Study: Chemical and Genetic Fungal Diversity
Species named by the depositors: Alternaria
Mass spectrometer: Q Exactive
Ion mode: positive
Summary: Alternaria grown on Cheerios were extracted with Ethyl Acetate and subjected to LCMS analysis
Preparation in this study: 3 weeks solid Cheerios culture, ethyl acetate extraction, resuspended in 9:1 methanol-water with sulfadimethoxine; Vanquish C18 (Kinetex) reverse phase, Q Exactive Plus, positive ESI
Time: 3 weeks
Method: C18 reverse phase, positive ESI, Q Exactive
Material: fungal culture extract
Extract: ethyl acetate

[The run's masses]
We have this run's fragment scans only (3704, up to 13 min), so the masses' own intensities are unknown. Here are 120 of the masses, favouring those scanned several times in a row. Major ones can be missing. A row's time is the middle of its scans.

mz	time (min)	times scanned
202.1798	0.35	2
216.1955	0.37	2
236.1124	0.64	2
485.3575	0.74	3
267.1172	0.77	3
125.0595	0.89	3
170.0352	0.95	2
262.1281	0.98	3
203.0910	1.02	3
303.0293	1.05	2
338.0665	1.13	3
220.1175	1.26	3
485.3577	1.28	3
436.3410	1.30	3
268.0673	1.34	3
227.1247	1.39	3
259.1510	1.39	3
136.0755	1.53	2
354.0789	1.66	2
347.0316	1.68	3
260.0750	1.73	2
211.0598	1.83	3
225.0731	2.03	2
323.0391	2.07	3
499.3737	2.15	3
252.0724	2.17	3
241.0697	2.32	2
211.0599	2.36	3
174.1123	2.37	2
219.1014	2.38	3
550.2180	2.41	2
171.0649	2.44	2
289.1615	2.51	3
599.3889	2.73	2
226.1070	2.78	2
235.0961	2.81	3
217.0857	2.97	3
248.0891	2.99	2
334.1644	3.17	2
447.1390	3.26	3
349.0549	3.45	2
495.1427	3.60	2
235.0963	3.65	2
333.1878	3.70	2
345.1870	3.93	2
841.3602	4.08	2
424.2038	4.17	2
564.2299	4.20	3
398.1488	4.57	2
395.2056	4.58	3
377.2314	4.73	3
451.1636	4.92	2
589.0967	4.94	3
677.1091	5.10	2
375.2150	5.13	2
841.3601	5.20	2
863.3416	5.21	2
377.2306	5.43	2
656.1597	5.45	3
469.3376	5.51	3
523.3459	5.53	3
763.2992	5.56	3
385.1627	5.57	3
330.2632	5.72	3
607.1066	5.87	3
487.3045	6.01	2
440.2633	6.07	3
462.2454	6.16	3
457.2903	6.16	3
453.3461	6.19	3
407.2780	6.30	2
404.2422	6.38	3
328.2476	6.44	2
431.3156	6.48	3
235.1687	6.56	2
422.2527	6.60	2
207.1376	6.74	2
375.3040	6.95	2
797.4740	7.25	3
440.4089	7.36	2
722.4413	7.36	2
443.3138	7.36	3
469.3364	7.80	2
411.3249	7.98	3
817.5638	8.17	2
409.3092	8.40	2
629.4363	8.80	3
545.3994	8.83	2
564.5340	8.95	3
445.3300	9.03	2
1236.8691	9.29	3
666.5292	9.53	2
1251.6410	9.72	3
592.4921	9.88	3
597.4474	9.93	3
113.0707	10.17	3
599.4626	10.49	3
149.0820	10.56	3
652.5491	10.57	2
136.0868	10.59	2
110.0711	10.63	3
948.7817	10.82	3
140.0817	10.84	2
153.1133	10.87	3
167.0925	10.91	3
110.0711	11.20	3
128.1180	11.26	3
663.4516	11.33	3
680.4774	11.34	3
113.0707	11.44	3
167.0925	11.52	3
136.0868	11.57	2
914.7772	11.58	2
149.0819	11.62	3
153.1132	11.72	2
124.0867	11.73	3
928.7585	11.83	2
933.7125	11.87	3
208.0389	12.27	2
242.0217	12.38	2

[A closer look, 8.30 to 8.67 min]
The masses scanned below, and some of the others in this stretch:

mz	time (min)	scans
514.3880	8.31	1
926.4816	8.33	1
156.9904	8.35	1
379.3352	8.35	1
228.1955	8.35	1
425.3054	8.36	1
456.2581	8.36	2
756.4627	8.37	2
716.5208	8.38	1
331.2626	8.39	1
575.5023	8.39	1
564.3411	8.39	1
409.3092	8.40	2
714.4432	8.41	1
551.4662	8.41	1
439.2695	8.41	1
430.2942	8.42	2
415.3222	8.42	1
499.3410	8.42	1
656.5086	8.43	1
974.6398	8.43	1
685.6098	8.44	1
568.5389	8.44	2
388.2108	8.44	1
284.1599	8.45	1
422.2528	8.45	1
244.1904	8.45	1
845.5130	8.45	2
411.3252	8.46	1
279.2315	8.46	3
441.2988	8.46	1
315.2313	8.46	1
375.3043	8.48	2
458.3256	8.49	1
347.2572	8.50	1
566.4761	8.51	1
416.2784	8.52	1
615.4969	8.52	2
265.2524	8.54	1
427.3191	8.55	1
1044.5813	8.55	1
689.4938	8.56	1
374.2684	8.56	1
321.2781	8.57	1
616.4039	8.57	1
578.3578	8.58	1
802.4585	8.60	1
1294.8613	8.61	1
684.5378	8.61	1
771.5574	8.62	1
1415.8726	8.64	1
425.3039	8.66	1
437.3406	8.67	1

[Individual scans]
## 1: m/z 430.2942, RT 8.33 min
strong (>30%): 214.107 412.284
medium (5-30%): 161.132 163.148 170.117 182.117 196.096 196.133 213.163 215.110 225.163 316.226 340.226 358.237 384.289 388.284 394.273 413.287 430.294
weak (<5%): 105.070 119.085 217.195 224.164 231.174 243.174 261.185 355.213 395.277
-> Level 2: C26H39NO4 | [M+H]+ | CCC(C)c1c(O)c(C(=O)C2C3C(C)CC(C)CC3C=CC2C2(C)OC2C)c(O)n1C.
Annotated peaks: 105.070: C8H9+; 119.085: C9H11+; 161.132: C12H17+; 163.148: C12H19+; 170.117: C9H16NO2+ from *c1c(O)c(C(C)CC)n(C)c1O; 182.117: C10H16NO2+; 196.096: C10H14NO3+ from *C(=O)c1c(O)c(C(C)CC)n(C)c1O; 196.133: C11H18NO2+; 213.163: C16H21+; 214.107: C10H16NO4+; 217.195: C16H25+; 224.164: C13H22NO2+; 225.163: C17H21+; 231.174: C16H23O+; 243.174: C17H23O+; 261.185: C17H25O2+ from *C(=O)C1C2C(C)CC(C)CC2C=CC1C1(C)OC1C; 316.226: C20H30NO2+; 340.226: C22H30NO2+ (loss of C4H10O2); 358.237: C22H32NO3+ from *C1C=CC2CC(C)CC(C)C2C1C(=O)c1c(O)c(C(C)CC)n(C)c1O; 384.289: C25H38NO2+ (loss of CH2O2); 388.284: C24H38NO3+ (loss of C2H2O); 394.273: C26H36NO2+ (loss of 2 H2O); 412.284: C26H38NO3+ (loss of H2O); 430.294: precursor

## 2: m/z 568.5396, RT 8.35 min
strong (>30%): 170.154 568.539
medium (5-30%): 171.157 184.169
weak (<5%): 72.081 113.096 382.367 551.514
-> C34H70N3O3+ fits the precursor's mass; [M+H]+ of C34H69N3O3. Structure not assigned.
Annotated peaks: 113.096: C7H13O+; 170.154: C10H20NO+; 184.169: C11H22NO+; 382.367: C24H48NO2+; 568.539: precursor

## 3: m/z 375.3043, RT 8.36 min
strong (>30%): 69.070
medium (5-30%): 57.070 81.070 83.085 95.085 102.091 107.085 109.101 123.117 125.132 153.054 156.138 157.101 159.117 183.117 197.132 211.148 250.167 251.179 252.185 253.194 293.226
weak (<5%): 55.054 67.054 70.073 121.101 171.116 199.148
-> The ion is C28H39+.
Annotated peaks: 55.054: C4H7+; 57.070: C4H9+; 67.054: C5H7+; 69.070: C5H9+; 81.070: C6H9+; 83.085: C6H11+; 95.085: C7H11+; 107.085: C8H11+; 109.101: C8H13+; 121.101: C9H13+; 123.117: C9H15+; 125.132: C9H17+; 157.101: C12H13+; 159.117: C12H15+; 183.117: C14H15+; 197.132: C15H17+; 199.148: C15H19+; 211.148: C16H19+; 251.179: C19H23+; 253.194: C19H25+; 293.226: C22H29+ (loss of C6H10)

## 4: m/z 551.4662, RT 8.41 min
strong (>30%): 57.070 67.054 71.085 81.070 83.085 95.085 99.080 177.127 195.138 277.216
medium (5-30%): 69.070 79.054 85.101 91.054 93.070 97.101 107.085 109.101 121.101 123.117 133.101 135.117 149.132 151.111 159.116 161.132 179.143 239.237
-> Best ion formula, uncertain: C34H63O5+. This spectrum alone may not be enough to confirm it.
Annotated peaks: 57.070: C4H9+; 67.054: C5H7+; 69.070: C5H9+; 71.085: C5H11+; 79.054: C6H7+; 81.070: C6H9+; 83.085: C6H11+; 85.101: C6H13+; 91.054: C7H7+; 93.070: C7H9+; 95.085: C7H11+; 97.101: C7H13+; 99.080: C6H11O+; 107.085: C8H11+; 109.101: C8H13+; 121.101: C9H13+; 123.117: C9H15+; 133.101: C10H13+; 135.117: C10H15+; 149.132: C11H17+; 151.111: C10H15O+; 159.116: C12H15+; 161.132: C12H17+; 177.127: C12H17O+; 179.143: C12H19O+; 195.138: C12H19O2+; 239.237: C16H31O+; 277.216: C18H29O2+

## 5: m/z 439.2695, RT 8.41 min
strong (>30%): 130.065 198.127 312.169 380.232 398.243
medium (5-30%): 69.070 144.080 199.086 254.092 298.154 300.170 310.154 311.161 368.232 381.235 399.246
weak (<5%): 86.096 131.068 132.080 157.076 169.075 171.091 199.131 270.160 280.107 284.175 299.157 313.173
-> The ion is C25H35N4O3+. Likely class: Indoles and derivatives.
Annotated peaks: 69.070: C5H9+; 130.065: C9H8N+; 144.080: C10H10N+; 171.091: C11H11N2+; 198.127: C14H16N+; 199.086: C12H11N2O+; 254.092: C14H12N3O2+; 284.175: C17H22N3O+; 298.154: C17H20N3O2+; 300.170: C17H22N3O2+; 310.154: C18H20N3O2+; 311.161: C18H21N3O2+•; 312.169: C18H22N3O2+; 368.232: C22H30N3O2+ (loss of C3H5NO); 380.232: C23H30N3O2+ (loss of C2H5NO); 398.243: C23H32N3O3+ (loss of C2H3N)

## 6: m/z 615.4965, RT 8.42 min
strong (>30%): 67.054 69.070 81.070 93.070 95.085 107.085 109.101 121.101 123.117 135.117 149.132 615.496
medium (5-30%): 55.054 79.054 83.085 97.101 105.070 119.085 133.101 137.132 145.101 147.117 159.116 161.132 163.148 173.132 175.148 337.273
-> The ion is C39H67O5+. Likely class: Glycerolipids.
Annotated peaks: 55.054: C4H7+; 67.054: C5H7+; 69.070: C5H9+; 79.054: C6H7+; 81.070: C6H9+; 83.085: C6H11+; 93.070: C7H9+; 95.085: C7H11+; 97.101: C7H13+; 105.070: C8H9+; 107.085: C8H11+; 109.101: C8H13+; 119.085: C9H11+; 121.101: C9H13+; 123.117: C9H15+; 133.101: C10H13+; 135.117: C10H15+; 137.132: C10H17+; 145.101: C11H13+; 147.117: C11H15+; 149.132: C11H17+; 159.116: C12H15+; 161.132: C12H17+; 163.148: C12H19+; 173.132: C13H17+; 175.148: C13H19+; 337.273: C21H37O3+; 615.496: precursor

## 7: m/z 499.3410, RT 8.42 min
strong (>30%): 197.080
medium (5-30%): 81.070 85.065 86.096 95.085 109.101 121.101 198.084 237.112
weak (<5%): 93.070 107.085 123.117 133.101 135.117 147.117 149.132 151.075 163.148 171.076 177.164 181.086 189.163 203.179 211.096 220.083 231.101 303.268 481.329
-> Precursor ion composition C31H47O5+; no structure assigned.
Annotated peaks: 81.070: C6H9+; 85.065: C5H9O+; 95.085: C7H11+; 107.085: C8H11+; 109.101: C8H13+; 121.101: C9H13+; 135.117: C10H15+; 149.132: C11H17+; 197.080: C10H13O4+; 237.112: C13H17O4+; 303.268: C21H35O+

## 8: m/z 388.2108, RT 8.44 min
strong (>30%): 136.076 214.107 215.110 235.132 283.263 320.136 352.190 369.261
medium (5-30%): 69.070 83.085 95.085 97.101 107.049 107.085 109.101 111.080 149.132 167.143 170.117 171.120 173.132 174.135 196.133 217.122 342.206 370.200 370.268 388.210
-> Likely formula C22H29NO5 ([M+H]+, ion C22H30NO5+).
Annotated peaks: 69.070: C5H9+; 83.085: C6H11+; 95.085: C7H11+; 97.101: C7H13+; 107.049: C7H7O+; 107.085: C8H11+; 109.101: C8H13+; 111.080: C7H11O+; 136.076: C8H10NO+; 149.132: C11H17+; 167.143: C11H19O+; 170.117: C9H16NO2+; 173.132: C13H17+; 196.133: C11H18NO2+; 214.107: C10H16NO4+; 217.122: C14H17O2+; 235.132: C14H19O3+; 342.206: C21H28NO3+ (loss of CH2O2); 352.190: C22H26NO3+ (loss of 2 H2O); 370.200: C22H28NO4+ (loss of H2O); 388.210: precursor
Ranked candidates for C22H29NO5 [M+H]+: CCC(C)CC(C)C=C(C)C(O)=C1C(=O)NC(C(O)c2ccc(O)cc2)C1=O (in silico) 13%; something else 87%

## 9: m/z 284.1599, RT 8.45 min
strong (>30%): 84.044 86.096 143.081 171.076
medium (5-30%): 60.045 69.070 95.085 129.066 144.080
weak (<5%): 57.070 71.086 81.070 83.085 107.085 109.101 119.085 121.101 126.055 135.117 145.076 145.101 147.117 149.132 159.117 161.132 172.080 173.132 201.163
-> Best ion formula, uncertain: C13H22N3O4+.
Annotated peaks: 57.070: C4H9+; 60.045: C2H6NO+; 69.070: C5H9+; 81.070: C6H9+; 84.044: C4H6NO+; 86.096: C5H12N+; 95.085: C7H11+; 129.066: C5H9N2O2+; 135.117: C10H15+; 143.081: C6H11N2O2+; 144.080: C10H10N+; 147.117: C11H15+; 171.076: C7H11N2O3+

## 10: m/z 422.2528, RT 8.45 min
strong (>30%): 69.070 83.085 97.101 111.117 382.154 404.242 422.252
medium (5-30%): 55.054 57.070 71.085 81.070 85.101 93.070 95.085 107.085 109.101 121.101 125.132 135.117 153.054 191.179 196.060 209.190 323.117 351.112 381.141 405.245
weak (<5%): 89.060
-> Best ion formula, uncertain: C23H36NO6+.
Annotated peaks: 55.054: C4H7+; 57.070: C4H9+; 69.070: C5H9+; 71.085: C5H11+; 81.070: C6H9+; 83.085: C6H11+; 85.101: C6H13+; 93.070: C7H9+; 95.085: C7H11+; 97.101: C7H13+; 107.085: C8H11+; 109.101: C8H13+; 111.117: C8H15+; 121.101: C9H13+; 125.132: C9H17+; 135.117: C10H15+; 153.054: C8H9O3+; 191.179: C14H23+; 196.060: C9H10NO4+; 209.190: C14H25O+; 404.242: C23H34NO5+ (loss of H2O); 422.252: precursor
Ranked candidates for C23H35NO6 [M+H]+: CCCCCCC(C)CC(C)C=CC(=O)NC1CC2(OC1O)C1OC1C(=O)C1OC12 18%; something else 82%

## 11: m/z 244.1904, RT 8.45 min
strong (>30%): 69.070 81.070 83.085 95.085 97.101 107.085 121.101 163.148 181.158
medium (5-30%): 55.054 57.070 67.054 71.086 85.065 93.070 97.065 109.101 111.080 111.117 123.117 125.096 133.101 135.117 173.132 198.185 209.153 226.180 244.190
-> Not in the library, but it fragments like Brassylic acid (O=C(O)CCCCCCCCCCCC(=O)O) offset by -0.9840 = +HN -O. Likely C13H25NO3, observed as [M+H]+. Likely change: O replaced by NH (such as acid to amide). The link is tentative.
Annotated peaks: 55.054: C4H7+; 57.070: C4H9+; 67.054: C5H7+; 69.070: C5H9+; 71.086: C5H11+; 81.070: C6H9+; 83.085: C6H11+; 85.065: C5H9O+; 93.070: C7H9+; 95.085: C7H11+; 97.065: C6H9O+; 97.101: C7H13+; 107.085: C8H11+; 109.101: C8H13+; 111.080: C7H11O+; 121.101: C9H13+; 123.117: C9H15+; 125.096: C8H13O+; 135.117: C10H15+; 163.148: C12H19+; 173.132: C13H17+; 181.158: C12H21O+ (loss of CH5NO2); 198.185: C12H24NO+ (loss of CH2O2); 209.153: C13H21O2+ (loss of H2O + NH3); 226.180: C13H24NO2+ (loss of H2O); 244.190: precursor

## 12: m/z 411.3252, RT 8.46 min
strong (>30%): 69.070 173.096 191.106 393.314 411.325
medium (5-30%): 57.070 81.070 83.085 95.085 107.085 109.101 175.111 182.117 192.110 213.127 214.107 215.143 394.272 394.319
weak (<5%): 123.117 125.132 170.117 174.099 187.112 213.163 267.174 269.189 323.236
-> The ion is C28H43O2+.
Annotated peaks: 57.070: C4H9+; 69.070: C5H9+; 81.070: C6H9+; 83.085: C6H11+; 95.085: C7H11+; 107.085: C8H11+; 109.101: C8H13+; 173.096: C12H13O+; 175.111: C12H15O+; 191.106: C12H15O2+; 213.127: C15H17O+; 215.143: C15H19O+; 267.174: C19H23O+; 393.314: C28H41O+ (loss of H2O); 411.325: precursor

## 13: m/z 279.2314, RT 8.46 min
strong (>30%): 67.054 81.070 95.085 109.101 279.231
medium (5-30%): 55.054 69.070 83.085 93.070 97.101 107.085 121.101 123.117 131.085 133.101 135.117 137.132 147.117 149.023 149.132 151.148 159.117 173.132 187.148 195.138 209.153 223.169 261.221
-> The ion is C18H31O2+. Likely class: Fatty Acyls.
Annotated peaks: 55.054: C4H7+; 67.054: C5H7+; 69.070: C5H9+; 81.070: C6H9+; 83.085: C6H11+; 93.070: C7H9+; 95.085: C7H11+; 97.101: C7H13+; 107.085: C8H11+; 109.101: C8H13+; 121.101: C9H13+; 123.117: C9H15+; 131.085: C10H11+; 133.101: C10H13+; 135.117: C10H15+; 137.132: C10H17+; 147.117: C11H15+; 149.132: C11H17+; 151.148: C11H19+; 195.138: C12H19O2+ (loss of C6H12); 209.153: C13H21O2+ (loss of C5H10); 223.169: C14H23O2+ (loss of C4H8); 261.221: C18H29O+ (loss of H2O); 279.231: precursor

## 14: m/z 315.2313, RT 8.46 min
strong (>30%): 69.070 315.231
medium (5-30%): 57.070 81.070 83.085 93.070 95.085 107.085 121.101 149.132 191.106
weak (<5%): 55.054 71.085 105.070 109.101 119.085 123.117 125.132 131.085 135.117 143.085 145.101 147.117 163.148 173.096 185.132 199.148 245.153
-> The ion is C21H31O2+.
Annotated peaks: 55.054: C4H7+; 57.070: C4H9+; 69.070: C5H9+; 71.085: C5H11+; 81.070: C6H9+; 83.085: C6H11+; 93.070: C7H9+; 95.085: C7H11+; 105.070: C8H9+; 107.085: C8H11+; 109.101: C8H13+; 119.085: C9H11+; 121.101: C9H13+; 123.117: C9H15+; 125.132: C9H17+; 131.085: C10H11+; 135.117: C10H15+; 143.085: C11H11+; 145.101: C11H13+; 147.117: C11H15+; 149.132: C11H17+; 163.148: C12H19+; 173.096: C12H13O+; 185.132: C14H17+; 191.106: C12H15O2+; 199.148: C15H19+; 245.153: C16H21O2+ (loss of C5H10); 315.231: precursor

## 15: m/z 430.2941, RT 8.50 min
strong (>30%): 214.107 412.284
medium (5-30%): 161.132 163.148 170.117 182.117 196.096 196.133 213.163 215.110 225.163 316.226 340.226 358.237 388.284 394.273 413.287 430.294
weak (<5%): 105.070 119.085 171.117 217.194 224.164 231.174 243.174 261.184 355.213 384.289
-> Level 2: C26H39NO4 | [M+H]+ | CCC(C)c1c(O)c(C(=O)C2C3C(C)CC(C)CC3C=CC2C2(C)OC2C)c(O)n1C.
Annotated peaks: 105.070: C8H9+; 119.085: C9H11+; 161.132: C12H17+; 163.148: C12H19+; 170.117: C9H16NO2+ from *c1c(O)c(C(C)CC)n(C)c1O; 171.117: C13H15+; 182.117: C10H16NO2+; 196.096: C10H14NO3+ from *C(=O)c1c(O)c(C(C)CC)n(C)c1O; 196.133: C11H18NO2+; 213.163: C16H21+; 214.107: C10H16NO4+; 217.194: C16H25+; 224.164: C13H22NO2+; 225.163: C17H21+; 231.174: C16H23O+; 243.174: C17H23O+; 261.184: C17H25O2+ from *C(=O)C1C2C(C)CC(C)CC2C=CC1C1(C)OC1C; 316.226: C20H30NO2+; 340.226: C22H30NO2+ (loss of C4H10O2); 358.237: C22H32NO3+ from *C1C=CC2CC(C)CC(C)C2C1C(=O)c1c(O)c(C(C)CC)n(C)c1O; 384.289: C25H38NO2+ (loss of CH2O2); 388.284: C24H38NO3+ (loss of C2H2O); 394.273: C26H36NO2+ (loss of 2 H2O); 412.284: C26H38NO3+ (loss of H2O); 430.294: precursor

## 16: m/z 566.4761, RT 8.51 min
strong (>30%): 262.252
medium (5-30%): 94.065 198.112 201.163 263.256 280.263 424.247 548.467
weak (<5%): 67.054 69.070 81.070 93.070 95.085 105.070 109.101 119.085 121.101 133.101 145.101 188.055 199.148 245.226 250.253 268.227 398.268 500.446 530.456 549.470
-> Best ion formula, uncertain: C34H64NO5+.
Annotated peaks: 94.065: C6H8N+; 198.112: C10H16NO3+; 199.148: C15H19+; 201.163: C15H21+; 250.253: C17H32N+; 262.252: C18H32N+; 280.263: C18H34NO+; 500.446: C33H58NO2+; 530.456: C34H60NO3+ (loss of 2 H2O); 548.467: C34H62NO4+ (loss of H2O)

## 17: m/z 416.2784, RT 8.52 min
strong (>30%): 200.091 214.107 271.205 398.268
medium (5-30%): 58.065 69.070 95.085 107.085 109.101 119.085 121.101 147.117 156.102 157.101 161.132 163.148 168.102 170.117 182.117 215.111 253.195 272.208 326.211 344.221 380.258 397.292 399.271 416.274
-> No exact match. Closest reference: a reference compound, CCC(C)c1c(O)c(C(=O)C2C3C(C)CC(C)CC3C=CC2C2(C)OC2C)c(O)n1C ([M+H]+ 430.2952), shifted by -14.0157 (-CH2). That gives C25H37NO4 ([M+H]+). The scaffold is a hypothesis.
Annotated peaks: 69.070: C5H9+; 95.085: C7H11+; 107.085: C8H11+; 109.101: C8H13+; 119.085: C9H11+; 121.101: C9H13+; 147.117: C11H15+; 156.102: C8H14NO2+; 157.101: C12H13+; 161.132: C12H17+; 163.148: C12H19+; 168.102: C9H14NO2+; 170.117: C9H16NO2+; 182.117: C10H16NO2+; 200.091: C9H14NO4+; 214.107: C10H16NO4+; 326.211: C21H28NO2+ (loss of C4H10O2); 344.221: C21H30NO3+ (loss of C4H8O); 380.258: C25H34NO2+ (loss of 2 H2O); 398.268: C25H36NO3+ (loss of H2O); 416.274: precursor

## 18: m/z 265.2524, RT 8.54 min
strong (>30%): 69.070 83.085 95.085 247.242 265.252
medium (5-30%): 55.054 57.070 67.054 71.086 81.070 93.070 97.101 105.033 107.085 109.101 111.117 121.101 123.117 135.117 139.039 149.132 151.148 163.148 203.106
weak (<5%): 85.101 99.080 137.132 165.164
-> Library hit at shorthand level: FA 18:1 | C18H34O2 | [M+H-H2O]+. The chain is known only by its carbons and double bonds.
Annotated peaks: 55.054: C4H7+; 57.070: C4H9+; 67.054: C5H7+; 69.070: C5H9+; 71.086: C5H11+; 81.070: C6H9+; 83.085: C6H11+; 85.101: C6H13+; 93.070: C7H9+; 95.085: C7H11+; 97.101: C7H13+; 99.080: C6H11O+; 107.085: C8H11+; 109.101: C8H13+; 111.117: C8H15+; 121.101: C9H13+; 123.117: C9H15+; 135.117: C10H15+; 137.132: C10H17+; 149.132: C11H17+; 151.148: C11H19+; 163.148: C12H19+; 165.164: C12H21+; 247.242: C18H31+ (loss of H2O); 265.252: precursor

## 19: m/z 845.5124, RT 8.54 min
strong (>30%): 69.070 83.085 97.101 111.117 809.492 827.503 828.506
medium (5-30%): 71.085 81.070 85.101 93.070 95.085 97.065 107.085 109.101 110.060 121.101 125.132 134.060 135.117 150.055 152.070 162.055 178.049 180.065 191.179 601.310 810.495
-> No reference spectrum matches. Formula: undetermined. Mass differences fit H2O to 827.503, 2 H2O to 809.492. Small ions: 152.070 C8H10NO2+, 135.117 C10H15+, 125.132 C9H17+, 121.101 C9H13+, 111.117 C8H15+, 110.060 C6H8NO+, 109.101 C8H13+, 107.085 C8H11+, 97.101 C7H13+, 97.065 C6H9O+, 95.085 C7H11+, 93.070 C7H9+, 85.101 C6H13+, 83.085 C6H11+, 81.070 C6H9+, 71.085 C5H11+, 69.070 C5H9+.

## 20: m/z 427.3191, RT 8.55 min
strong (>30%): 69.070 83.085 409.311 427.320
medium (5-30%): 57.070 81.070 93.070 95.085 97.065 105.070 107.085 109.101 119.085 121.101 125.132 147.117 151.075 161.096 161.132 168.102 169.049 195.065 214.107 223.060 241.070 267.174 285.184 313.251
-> The ion is C28H43O3+. Likely class: Steroids and steroid derivatives.
Annotated peaks: 57.070: C4H9+; 69.070: C5H9+; 81.070: C6H9+; 83.085: C6H11+; 93.070: C7H9+; 95.085: C7H11+; 97.065: C6H9O+; 105.070: C8H9+; 107.085: C8H11+; 109.101: C8H13+; 119.085: C9H11+; 121.101: C9H13+; 125.132: C9H17+; 147.117: C11H15+; 151.075: C9H11O2+; 161.096: C11H13O+; 161.132: C12H17+; 267.174: C19H23O+; 285.184: C19H25O2+; 313.251: C22H33O+; 409.311: C28H41O2+ (loss of H2O); 427.320: precursor

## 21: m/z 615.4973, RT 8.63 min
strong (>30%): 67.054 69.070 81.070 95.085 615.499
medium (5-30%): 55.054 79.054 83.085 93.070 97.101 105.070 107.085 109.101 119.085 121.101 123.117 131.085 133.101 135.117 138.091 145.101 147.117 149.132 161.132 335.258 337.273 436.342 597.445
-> Likely formula C39H66O5 ([M+H]+, ion C39H67O5+). Likely class: Glycerolipids.
Annotated peaks: 55.054: C4H7+; 67.054: C5H7+; 69.070: C5H9+; 79.054: C6H7+; 81.070: C6H9+; 83.085: C6H11+; 93.070: C7H9+; 95.085: C7H11+; 97.101: C7H13+; 105.070: C8H9+; 107.085: C8H11+; 109.101: C8H13+; 119.085: C9H11+; 121.101: C9H13+; 123.117: C9H15+; 131.085: C10H11+; 133.101: C10H13+; 135.117: C10H15+; 145.101: C11H13+; 147.117: C11H15+; 149.132: C11H17+; 161.132: C12H17+; 335.258: C21H35O3+; 337.273: C21H37O3+; 615.499: precursor

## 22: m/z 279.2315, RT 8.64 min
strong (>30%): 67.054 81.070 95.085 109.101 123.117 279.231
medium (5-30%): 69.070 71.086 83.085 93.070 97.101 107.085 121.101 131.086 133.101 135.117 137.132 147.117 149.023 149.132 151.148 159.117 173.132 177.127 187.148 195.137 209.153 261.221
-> The ion is C18H31O2+.
Annotated peaks: 67.054: C5H7+; 69.070: C5H9+; 71.086: C5H11+; 81.070: C6H9+; 83.085: C6H11+; 93.070: C7H9+; 95.085: C7H11+; 97.101: C7H13+; 107.085: C8H11+; 109.101: C8H13+; 121.101: C9H13+; 123.117: C9H15+; 131.086: C10H11+; 133.101: C10H13+; 135.117: C10H15+; 137.132: C10H17+; 147.117: C11H15+; 149.132: C11H17+; 151.148: C11H19+; 177.127: C12H17O+; 195.137: C12H19O2+ (loss of C6H12); 209.153: C13H21O2+ (loss of C5H10); 261.221: C18H29O+ (loss of H2O); 279.231: precursor

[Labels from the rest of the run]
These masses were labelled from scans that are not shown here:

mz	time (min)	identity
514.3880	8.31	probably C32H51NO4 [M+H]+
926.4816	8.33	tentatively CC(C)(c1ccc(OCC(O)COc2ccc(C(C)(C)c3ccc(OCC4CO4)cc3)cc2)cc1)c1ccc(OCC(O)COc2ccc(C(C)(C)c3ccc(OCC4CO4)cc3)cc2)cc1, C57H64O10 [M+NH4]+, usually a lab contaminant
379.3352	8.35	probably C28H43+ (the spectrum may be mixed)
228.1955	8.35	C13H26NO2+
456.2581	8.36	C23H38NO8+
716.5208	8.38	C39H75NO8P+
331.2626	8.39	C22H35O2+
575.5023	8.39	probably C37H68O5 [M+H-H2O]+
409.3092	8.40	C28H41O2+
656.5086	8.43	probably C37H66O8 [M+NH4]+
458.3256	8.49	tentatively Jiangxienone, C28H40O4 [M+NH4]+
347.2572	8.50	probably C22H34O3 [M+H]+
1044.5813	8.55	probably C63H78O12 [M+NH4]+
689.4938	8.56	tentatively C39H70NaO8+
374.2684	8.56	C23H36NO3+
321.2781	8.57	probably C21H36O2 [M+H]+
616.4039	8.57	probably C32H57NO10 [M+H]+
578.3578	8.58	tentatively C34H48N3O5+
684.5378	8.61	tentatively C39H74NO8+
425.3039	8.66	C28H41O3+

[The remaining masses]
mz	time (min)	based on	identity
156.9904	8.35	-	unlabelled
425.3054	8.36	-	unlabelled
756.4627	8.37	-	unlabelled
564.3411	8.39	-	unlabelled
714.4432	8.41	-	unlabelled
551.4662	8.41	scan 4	tentatively C34H63O5+
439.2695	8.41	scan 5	C25H35N4O3+
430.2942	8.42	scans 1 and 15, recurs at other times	putatively CCC(C)c1c(O)c(C(=O)C2C3C(C)CC(C)CC3C=CC2C2(C)OC2C)c(O)n1C, C26H39NO4 [M+H]+ (perhaps background, or a peak's tail)
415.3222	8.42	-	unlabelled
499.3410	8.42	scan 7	C31H47O5+
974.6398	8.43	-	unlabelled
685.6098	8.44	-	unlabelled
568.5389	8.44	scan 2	probably C34H69N3O3 [M+H]+
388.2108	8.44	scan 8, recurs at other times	probably C22H29NO5 [M+H]+ (perhaps background, or a peak's tail)
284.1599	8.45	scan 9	tentatively C13H22N3O4+
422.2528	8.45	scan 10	tentatively C23H36NO6+
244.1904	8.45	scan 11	probably C13H25NO3 [M+H]+
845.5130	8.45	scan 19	unlabelled
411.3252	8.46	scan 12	C28H43O2+
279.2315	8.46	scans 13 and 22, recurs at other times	C18H31O2+ (perhaps background, or a peak's tail)
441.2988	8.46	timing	probably [M+H]+ of the molecule that gives 458.3256 (tentatively Jiangxienone)
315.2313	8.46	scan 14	C21H31O2+
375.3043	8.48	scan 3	C28H39+
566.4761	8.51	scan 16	tentatively C34H64NO5+
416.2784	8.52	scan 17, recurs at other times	probably C25H37NO4 [M+H]+ (perhaps background, or a peak's tail)
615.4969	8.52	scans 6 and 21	probably C39H66O5 [M+H]+
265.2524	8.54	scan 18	putatively FA 18:1, C18H34O2 [M+H-H2O]+
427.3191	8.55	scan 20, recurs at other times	C28H43O3+ (perhaps background, or a peak's tail)
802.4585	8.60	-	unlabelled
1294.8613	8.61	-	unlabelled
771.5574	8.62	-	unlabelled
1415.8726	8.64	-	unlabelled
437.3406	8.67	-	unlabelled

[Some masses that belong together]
- At 8.49 min, 2 masses probably come from one molecule, tentatively Jiangxienone (C28H40O4): 458.3256 [M+NH4]+ and 441.2988 [M+H]+.